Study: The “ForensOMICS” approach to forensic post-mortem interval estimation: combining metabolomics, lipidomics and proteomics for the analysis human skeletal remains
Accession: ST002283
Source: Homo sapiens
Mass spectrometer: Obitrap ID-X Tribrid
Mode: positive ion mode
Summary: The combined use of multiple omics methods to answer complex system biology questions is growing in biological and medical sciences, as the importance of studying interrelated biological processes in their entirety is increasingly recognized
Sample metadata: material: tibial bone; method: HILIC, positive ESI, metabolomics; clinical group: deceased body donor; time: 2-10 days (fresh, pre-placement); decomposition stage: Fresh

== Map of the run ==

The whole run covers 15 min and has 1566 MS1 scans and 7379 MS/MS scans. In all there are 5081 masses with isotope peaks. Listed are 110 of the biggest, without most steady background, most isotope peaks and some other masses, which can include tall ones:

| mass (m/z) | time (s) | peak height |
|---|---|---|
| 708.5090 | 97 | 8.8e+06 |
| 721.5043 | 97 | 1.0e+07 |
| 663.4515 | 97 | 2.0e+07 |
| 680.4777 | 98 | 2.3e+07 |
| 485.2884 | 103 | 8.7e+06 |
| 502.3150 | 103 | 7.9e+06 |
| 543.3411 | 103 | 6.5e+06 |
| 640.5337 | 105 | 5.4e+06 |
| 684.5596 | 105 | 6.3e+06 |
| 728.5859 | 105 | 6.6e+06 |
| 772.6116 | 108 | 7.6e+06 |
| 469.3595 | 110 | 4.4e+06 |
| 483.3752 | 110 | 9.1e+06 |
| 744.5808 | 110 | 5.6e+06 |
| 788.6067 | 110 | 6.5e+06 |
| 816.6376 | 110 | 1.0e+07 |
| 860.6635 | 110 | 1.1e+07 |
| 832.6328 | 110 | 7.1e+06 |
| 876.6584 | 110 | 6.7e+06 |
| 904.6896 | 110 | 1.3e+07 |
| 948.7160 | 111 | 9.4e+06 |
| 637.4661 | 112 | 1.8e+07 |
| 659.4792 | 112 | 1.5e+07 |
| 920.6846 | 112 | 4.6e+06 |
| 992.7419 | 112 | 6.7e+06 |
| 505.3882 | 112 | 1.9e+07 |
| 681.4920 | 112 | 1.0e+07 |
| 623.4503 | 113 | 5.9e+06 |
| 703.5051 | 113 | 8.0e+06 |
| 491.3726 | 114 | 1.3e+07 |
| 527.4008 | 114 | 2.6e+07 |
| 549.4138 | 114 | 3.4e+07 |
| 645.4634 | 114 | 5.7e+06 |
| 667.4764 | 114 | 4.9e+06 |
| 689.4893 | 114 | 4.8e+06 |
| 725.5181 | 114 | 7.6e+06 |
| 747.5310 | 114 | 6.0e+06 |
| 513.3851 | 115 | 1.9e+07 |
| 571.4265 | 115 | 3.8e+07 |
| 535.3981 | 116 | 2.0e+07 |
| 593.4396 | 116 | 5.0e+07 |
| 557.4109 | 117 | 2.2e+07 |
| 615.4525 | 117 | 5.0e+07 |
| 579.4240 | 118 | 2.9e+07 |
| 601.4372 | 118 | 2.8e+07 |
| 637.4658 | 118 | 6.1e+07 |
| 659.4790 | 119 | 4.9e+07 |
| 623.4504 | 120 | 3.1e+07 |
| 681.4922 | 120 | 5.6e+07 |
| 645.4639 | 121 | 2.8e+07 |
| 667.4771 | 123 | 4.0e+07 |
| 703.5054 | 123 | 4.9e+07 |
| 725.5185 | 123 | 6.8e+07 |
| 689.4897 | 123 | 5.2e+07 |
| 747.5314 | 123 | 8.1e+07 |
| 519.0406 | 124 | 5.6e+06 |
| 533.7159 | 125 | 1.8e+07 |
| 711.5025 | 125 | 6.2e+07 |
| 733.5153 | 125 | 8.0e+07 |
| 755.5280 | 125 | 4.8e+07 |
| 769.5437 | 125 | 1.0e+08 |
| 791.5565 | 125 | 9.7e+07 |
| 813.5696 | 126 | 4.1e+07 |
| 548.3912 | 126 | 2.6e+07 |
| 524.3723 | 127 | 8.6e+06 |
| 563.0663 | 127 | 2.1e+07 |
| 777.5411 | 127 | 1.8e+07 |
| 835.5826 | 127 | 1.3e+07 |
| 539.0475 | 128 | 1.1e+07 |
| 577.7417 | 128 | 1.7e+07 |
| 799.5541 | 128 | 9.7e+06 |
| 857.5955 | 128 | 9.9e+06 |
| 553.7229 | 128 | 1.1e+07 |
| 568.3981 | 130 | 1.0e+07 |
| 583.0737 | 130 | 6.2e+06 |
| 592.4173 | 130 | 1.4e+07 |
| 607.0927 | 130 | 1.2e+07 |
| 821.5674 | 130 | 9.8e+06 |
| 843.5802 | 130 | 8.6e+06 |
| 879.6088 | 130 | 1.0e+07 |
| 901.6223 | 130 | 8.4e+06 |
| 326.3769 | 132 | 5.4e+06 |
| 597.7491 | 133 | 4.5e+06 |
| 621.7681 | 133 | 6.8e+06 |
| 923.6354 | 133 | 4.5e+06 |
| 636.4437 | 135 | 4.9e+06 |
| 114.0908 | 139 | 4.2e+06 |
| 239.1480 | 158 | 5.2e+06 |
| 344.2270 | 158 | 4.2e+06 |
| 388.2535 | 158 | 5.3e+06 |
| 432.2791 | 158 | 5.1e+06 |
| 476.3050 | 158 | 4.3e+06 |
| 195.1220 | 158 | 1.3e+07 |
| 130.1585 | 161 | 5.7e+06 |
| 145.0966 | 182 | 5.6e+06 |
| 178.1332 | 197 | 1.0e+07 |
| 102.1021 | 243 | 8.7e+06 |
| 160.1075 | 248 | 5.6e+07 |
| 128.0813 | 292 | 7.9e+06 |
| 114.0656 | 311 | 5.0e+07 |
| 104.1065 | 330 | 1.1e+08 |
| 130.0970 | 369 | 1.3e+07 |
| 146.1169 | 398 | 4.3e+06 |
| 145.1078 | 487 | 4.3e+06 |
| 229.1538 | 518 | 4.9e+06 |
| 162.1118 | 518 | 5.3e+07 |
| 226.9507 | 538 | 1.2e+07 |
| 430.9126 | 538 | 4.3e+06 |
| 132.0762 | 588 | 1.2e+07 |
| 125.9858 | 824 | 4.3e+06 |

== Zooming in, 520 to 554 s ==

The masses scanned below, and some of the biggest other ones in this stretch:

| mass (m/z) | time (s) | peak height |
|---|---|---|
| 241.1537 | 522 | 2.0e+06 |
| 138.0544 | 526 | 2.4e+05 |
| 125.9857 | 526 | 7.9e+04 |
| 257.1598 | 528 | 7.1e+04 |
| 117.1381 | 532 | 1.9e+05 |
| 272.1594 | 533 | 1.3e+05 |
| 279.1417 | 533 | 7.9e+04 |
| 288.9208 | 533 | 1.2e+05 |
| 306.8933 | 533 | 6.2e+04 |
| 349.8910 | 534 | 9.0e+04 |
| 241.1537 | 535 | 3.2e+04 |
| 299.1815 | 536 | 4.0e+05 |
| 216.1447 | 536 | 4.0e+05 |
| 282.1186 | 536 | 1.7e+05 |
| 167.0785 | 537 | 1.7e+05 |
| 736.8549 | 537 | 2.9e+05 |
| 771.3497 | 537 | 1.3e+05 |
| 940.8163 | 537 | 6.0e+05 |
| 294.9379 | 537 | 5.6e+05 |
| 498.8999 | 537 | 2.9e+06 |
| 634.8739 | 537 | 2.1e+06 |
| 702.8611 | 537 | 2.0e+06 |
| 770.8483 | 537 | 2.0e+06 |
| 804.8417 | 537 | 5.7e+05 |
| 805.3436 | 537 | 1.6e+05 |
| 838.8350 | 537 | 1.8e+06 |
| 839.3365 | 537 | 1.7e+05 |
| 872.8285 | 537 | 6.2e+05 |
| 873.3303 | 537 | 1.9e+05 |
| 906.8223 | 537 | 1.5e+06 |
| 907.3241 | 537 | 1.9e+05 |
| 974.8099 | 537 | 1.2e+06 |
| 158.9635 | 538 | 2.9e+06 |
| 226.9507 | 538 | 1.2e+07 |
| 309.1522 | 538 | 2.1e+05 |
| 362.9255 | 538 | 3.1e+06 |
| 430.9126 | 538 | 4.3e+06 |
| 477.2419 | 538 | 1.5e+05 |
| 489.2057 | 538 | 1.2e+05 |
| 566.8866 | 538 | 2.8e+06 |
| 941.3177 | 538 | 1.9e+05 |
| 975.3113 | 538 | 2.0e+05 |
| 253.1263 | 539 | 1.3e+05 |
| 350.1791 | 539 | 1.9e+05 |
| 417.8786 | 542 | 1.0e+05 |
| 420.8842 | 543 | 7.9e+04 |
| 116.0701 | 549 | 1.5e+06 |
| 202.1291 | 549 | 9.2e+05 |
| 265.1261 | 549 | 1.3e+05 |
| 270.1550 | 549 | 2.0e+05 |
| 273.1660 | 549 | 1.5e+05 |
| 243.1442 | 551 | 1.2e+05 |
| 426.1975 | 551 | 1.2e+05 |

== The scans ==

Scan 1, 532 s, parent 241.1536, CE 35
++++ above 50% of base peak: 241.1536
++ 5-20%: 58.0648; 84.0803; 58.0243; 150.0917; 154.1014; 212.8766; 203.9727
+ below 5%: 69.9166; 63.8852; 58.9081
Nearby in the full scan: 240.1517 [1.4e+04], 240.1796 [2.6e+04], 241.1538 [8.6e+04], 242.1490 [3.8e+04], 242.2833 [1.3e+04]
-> Peaks explained: 84.0803 C5H10N+, 58.0648 C3H8N+. Best ion formula, uncertain: C12H21N2O3+.

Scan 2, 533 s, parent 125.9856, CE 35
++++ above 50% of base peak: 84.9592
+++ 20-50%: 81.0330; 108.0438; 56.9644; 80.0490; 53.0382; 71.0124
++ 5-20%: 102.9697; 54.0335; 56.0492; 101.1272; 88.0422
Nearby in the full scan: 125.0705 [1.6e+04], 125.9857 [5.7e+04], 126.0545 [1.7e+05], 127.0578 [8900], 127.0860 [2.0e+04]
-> No formula scored well. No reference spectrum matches. The spectrum may be mixed.

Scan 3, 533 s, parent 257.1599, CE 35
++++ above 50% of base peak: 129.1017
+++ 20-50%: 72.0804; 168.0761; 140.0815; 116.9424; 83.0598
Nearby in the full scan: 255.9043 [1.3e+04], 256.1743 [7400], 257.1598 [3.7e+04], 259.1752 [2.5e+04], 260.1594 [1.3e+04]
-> Likely formula C11H20N4O3 ([M+H]+, ion C11H21N4O3+). Estimated probability 0.88. Class: Carboxylic acids and derivatives.
Candidates for C11H20N4O3 [M+H]+, with the chance of each:
  NC(=O)CCC(N)C(=O)NCC(=O)N1CCCC1 (in silico) (21%)
  something else (79%)

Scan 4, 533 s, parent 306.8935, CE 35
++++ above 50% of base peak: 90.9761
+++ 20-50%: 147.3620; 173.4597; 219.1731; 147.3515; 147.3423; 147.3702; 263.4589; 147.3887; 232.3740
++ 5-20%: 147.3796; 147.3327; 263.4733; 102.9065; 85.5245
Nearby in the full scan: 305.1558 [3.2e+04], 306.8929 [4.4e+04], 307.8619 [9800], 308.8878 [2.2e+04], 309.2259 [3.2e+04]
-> Likely inorganic or metal-containing ion. This scan alone may not settle the call. Estimated probability 0.78.

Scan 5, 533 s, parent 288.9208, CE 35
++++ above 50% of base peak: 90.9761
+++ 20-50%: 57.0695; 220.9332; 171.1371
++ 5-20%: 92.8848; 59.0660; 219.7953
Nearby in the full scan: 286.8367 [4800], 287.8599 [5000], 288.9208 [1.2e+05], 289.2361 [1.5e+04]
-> No formula scored well. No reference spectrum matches.

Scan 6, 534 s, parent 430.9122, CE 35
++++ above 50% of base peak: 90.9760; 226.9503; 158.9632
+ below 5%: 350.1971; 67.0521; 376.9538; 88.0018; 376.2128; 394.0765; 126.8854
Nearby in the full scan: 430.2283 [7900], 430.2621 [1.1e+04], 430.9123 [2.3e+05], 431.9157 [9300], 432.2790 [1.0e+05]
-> Likely salt cluster ion. Estimated probability 0.84.

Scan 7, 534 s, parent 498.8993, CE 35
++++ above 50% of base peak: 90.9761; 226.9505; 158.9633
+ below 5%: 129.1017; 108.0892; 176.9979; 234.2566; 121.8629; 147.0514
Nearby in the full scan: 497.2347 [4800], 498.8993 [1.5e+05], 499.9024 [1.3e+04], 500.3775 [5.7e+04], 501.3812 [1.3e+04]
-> Likely salt cluster ion. Estimated probability 0.96.

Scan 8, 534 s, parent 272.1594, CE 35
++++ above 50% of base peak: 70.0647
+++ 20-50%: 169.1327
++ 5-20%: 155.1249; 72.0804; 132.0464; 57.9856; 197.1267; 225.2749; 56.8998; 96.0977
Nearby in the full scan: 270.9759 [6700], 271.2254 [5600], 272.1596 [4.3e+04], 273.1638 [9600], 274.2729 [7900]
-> Assigned product ions: 169.1327 C9H17N2O+, 70.0647 C4H8N+. Likely Pro-Val-Gly, CC(C)C(NC(=O)C1CCCN1)C(=O)NCC(=O)O or a close isomer (C12H21N3O4, [M+H]+). Estimated probability 0.78. Class: Carboxylic acids and derivatives.

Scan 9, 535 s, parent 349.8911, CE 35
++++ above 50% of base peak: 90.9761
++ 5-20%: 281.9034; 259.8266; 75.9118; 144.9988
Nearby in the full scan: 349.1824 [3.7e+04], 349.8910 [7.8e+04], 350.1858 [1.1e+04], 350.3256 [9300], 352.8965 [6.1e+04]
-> Likely inorganic or metal-containing ion. Estimated probability 0.65.

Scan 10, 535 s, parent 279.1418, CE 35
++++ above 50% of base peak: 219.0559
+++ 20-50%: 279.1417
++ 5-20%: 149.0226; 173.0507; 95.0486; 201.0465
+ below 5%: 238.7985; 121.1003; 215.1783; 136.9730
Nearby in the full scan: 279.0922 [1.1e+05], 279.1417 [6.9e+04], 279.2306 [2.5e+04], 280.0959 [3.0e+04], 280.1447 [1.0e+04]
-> Ion formula C11H20N4NaO3+; adduct and structure open. Another ion of the same compound would help confirm this. The spectrum may be mixed.

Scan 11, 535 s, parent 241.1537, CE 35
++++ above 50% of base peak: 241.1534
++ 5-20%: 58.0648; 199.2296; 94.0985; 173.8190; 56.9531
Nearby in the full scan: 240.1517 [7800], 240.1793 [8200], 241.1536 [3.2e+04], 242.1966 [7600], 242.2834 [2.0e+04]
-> Best ion formula, uncertain: C12H21N2O3+.

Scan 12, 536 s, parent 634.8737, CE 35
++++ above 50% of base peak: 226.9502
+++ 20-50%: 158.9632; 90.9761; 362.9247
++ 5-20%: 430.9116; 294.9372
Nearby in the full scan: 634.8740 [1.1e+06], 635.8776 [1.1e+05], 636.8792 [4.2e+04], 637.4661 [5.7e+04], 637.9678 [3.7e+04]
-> Likely salt cluster ion. Estimated probability 0.80.

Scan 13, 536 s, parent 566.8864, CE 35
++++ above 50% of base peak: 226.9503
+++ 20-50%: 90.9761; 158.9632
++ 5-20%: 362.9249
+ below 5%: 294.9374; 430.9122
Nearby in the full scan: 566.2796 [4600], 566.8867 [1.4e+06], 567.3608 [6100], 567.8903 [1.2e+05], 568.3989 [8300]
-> Likely salt cluster ion. Estimated probability 0.80.

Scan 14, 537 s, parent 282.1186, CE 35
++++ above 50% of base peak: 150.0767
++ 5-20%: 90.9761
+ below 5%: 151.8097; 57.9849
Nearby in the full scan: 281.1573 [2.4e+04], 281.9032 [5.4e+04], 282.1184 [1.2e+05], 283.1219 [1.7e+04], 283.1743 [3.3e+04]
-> Ion formula C11H16N5O4+; adduct and structure open. Estimated probability 0.93.

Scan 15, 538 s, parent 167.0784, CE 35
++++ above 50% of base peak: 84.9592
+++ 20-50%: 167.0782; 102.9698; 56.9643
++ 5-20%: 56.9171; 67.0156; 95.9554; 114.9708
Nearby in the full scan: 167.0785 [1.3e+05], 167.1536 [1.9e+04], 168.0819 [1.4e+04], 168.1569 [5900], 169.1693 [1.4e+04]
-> Likely inorganic or metal-containing ion. Estimated probability 0.80.

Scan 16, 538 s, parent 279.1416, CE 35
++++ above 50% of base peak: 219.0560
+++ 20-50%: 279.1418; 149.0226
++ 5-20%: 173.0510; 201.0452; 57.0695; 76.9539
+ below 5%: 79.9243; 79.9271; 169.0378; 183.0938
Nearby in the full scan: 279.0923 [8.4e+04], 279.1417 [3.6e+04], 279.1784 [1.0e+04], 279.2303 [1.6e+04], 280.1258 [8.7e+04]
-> Ion formula C11H20N4NaO3+; adduct and structure open. Another ion of the same compound would help confirm this. The spectrum may be mixed.

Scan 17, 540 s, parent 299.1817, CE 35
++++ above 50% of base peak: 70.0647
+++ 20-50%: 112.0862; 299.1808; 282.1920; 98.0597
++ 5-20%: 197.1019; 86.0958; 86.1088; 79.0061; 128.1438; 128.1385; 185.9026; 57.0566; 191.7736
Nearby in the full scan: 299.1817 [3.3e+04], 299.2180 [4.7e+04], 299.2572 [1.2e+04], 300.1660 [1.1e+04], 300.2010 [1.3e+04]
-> Likely formula C12H22N6O3 ([M+H]+, ion C12H23N6O3+). This scan alone may not settle the call. Estimated probability 0.87. The spectrum may be mixed.
Candidates for C12H22N6O3 [M+H]+, with the chance of each:
  NC(=O)C(CCCN=C(N)N)NC(=O)CN1CCCC1=O (in silico) (7%)
  NC(=O)C(CCCN=C(N)N)NC(=O)C1CCCN1C=O (in silico) (4%)
  something else (89%)

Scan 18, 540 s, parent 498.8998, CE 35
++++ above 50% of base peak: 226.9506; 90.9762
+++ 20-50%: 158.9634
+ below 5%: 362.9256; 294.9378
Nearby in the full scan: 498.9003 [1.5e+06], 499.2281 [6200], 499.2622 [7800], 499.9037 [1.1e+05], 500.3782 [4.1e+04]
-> Likely salt cluster ion. Estimated probability 0.96.

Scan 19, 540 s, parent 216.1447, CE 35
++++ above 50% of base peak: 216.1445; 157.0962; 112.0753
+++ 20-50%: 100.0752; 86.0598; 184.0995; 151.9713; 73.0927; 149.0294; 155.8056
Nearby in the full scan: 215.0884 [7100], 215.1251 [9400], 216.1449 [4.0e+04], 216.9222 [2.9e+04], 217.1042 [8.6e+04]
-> [M+H]+ of C8H17N5O2; best candidate, uncertain: NC(=O)CNC(=O)CCCCN=C(N)N. This scan alone may not settle the call. Estimated probability 0.65.
Candidates for C8H17N5O2 [M+H]+, with the chance of each:
  NC(=O)CNC(=O)CCCCN=C(N)N (65%)
  NCC(=O)NC(C=O)CCCN=C(N)N (5%)
  something else (30%)

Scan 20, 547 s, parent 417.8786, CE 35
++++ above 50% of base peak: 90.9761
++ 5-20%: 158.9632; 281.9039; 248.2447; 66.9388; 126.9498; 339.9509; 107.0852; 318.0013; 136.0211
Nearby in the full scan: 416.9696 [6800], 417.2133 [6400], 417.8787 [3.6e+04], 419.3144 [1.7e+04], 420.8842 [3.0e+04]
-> Likely inorganic or metal-containing ion. This scan alone may not settle the call. Estimated probability 0.78.

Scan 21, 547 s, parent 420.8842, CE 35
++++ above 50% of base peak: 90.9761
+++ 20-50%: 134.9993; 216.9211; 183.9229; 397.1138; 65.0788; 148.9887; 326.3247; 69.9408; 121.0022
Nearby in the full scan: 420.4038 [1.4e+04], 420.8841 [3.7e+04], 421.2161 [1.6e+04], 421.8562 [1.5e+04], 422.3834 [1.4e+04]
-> Likely inorganic or metal-containing ion. This scan alone may not settle the call. Estimated probability 0.78.

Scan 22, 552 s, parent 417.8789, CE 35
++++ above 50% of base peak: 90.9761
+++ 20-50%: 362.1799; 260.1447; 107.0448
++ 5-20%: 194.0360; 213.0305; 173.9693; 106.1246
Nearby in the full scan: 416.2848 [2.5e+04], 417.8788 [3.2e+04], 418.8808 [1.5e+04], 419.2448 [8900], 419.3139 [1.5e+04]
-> Likely inorganic or metal-containing ion. This scan alone may not settle the call. Estimated probability 0.78.

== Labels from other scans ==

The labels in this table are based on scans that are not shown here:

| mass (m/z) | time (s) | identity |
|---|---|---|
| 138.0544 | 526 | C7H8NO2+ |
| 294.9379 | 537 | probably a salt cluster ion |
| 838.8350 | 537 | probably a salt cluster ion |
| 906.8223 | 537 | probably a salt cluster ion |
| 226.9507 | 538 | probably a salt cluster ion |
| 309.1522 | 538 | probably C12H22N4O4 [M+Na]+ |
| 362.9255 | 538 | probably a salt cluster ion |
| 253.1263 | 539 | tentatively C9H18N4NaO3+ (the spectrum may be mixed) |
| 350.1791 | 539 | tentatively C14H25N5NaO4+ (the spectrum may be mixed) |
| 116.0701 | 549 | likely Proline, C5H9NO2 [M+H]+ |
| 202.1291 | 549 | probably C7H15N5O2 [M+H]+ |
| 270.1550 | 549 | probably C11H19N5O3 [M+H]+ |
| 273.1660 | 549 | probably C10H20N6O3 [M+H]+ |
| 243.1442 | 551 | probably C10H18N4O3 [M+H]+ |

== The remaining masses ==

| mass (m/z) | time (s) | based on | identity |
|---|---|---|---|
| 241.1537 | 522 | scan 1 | tentatively C12H21N2O3+ |
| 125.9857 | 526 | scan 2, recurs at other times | unlabelled (perhaps background, or a peak's tail) |
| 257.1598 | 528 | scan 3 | probably C11H20N4O3 [M+H]+ |
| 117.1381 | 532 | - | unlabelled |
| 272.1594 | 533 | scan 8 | likely Pro-Val-Gly or an isomer, C12H21N3O4 [M+H]+ |
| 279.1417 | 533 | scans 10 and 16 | probably C11H20N4NaO3+ (the spectrum may be mixed) |
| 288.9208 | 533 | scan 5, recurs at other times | unlabelled (perhaps background, or a peak's tail) |
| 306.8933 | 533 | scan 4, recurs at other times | probably an inorganic or metal-containing ion (perhaps background, or a peak's tail) |
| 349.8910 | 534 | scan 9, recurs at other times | probably an inorganic or metal-containing ion (perhaps background, or a peak's tail) |
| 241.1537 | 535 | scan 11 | tentatively C12H21N2O3+ |
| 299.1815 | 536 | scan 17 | probably C12H22N6O3 [M+H]+ (the spectrum may be mixed) |
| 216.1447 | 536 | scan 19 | tentatively NC(=O)CNC(=O)CCCCN=C(N)N, C8H17N5O2 [M+H]+ |
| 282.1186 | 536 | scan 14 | C11H16N5O4+ |
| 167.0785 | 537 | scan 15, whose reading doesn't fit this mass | unlabelled |
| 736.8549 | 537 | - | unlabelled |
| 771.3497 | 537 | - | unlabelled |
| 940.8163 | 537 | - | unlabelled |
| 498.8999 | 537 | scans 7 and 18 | probably a salt cluster ion |
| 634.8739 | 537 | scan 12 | probably a salt cluster ion |
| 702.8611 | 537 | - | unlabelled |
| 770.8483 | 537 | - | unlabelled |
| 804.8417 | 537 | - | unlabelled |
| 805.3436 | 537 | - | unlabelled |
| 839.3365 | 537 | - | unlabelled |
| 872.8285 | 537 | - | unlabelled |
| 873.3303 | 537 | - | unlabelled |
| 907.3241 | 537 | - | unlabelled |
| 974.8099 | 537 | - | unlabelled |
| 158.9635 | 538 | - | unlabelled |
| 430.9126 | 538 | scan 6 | probably a salt cluster ion |
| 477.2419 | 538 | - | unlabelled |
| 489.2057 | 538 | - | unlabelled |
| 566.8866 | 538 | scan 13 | probably a salt cluster ion |
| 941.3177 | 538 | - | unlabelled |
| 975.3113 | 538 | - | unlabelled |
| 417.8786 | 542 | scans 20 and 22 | probably an inorganic or metal-containing ion |
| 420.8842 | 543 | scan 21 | probably an inorganic or metal-containing ion |
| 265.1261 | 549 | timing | probably [M+Na]+ of the molecule that gives 243.1442 (C10H18N4O3) |
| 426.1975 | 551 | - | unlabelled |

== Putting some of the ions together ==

- At 551 s, 2 masses probably come from one molecule, C10H18N4O3: 243.1442 [M+H]+ and 265.1261 [M+Na]+.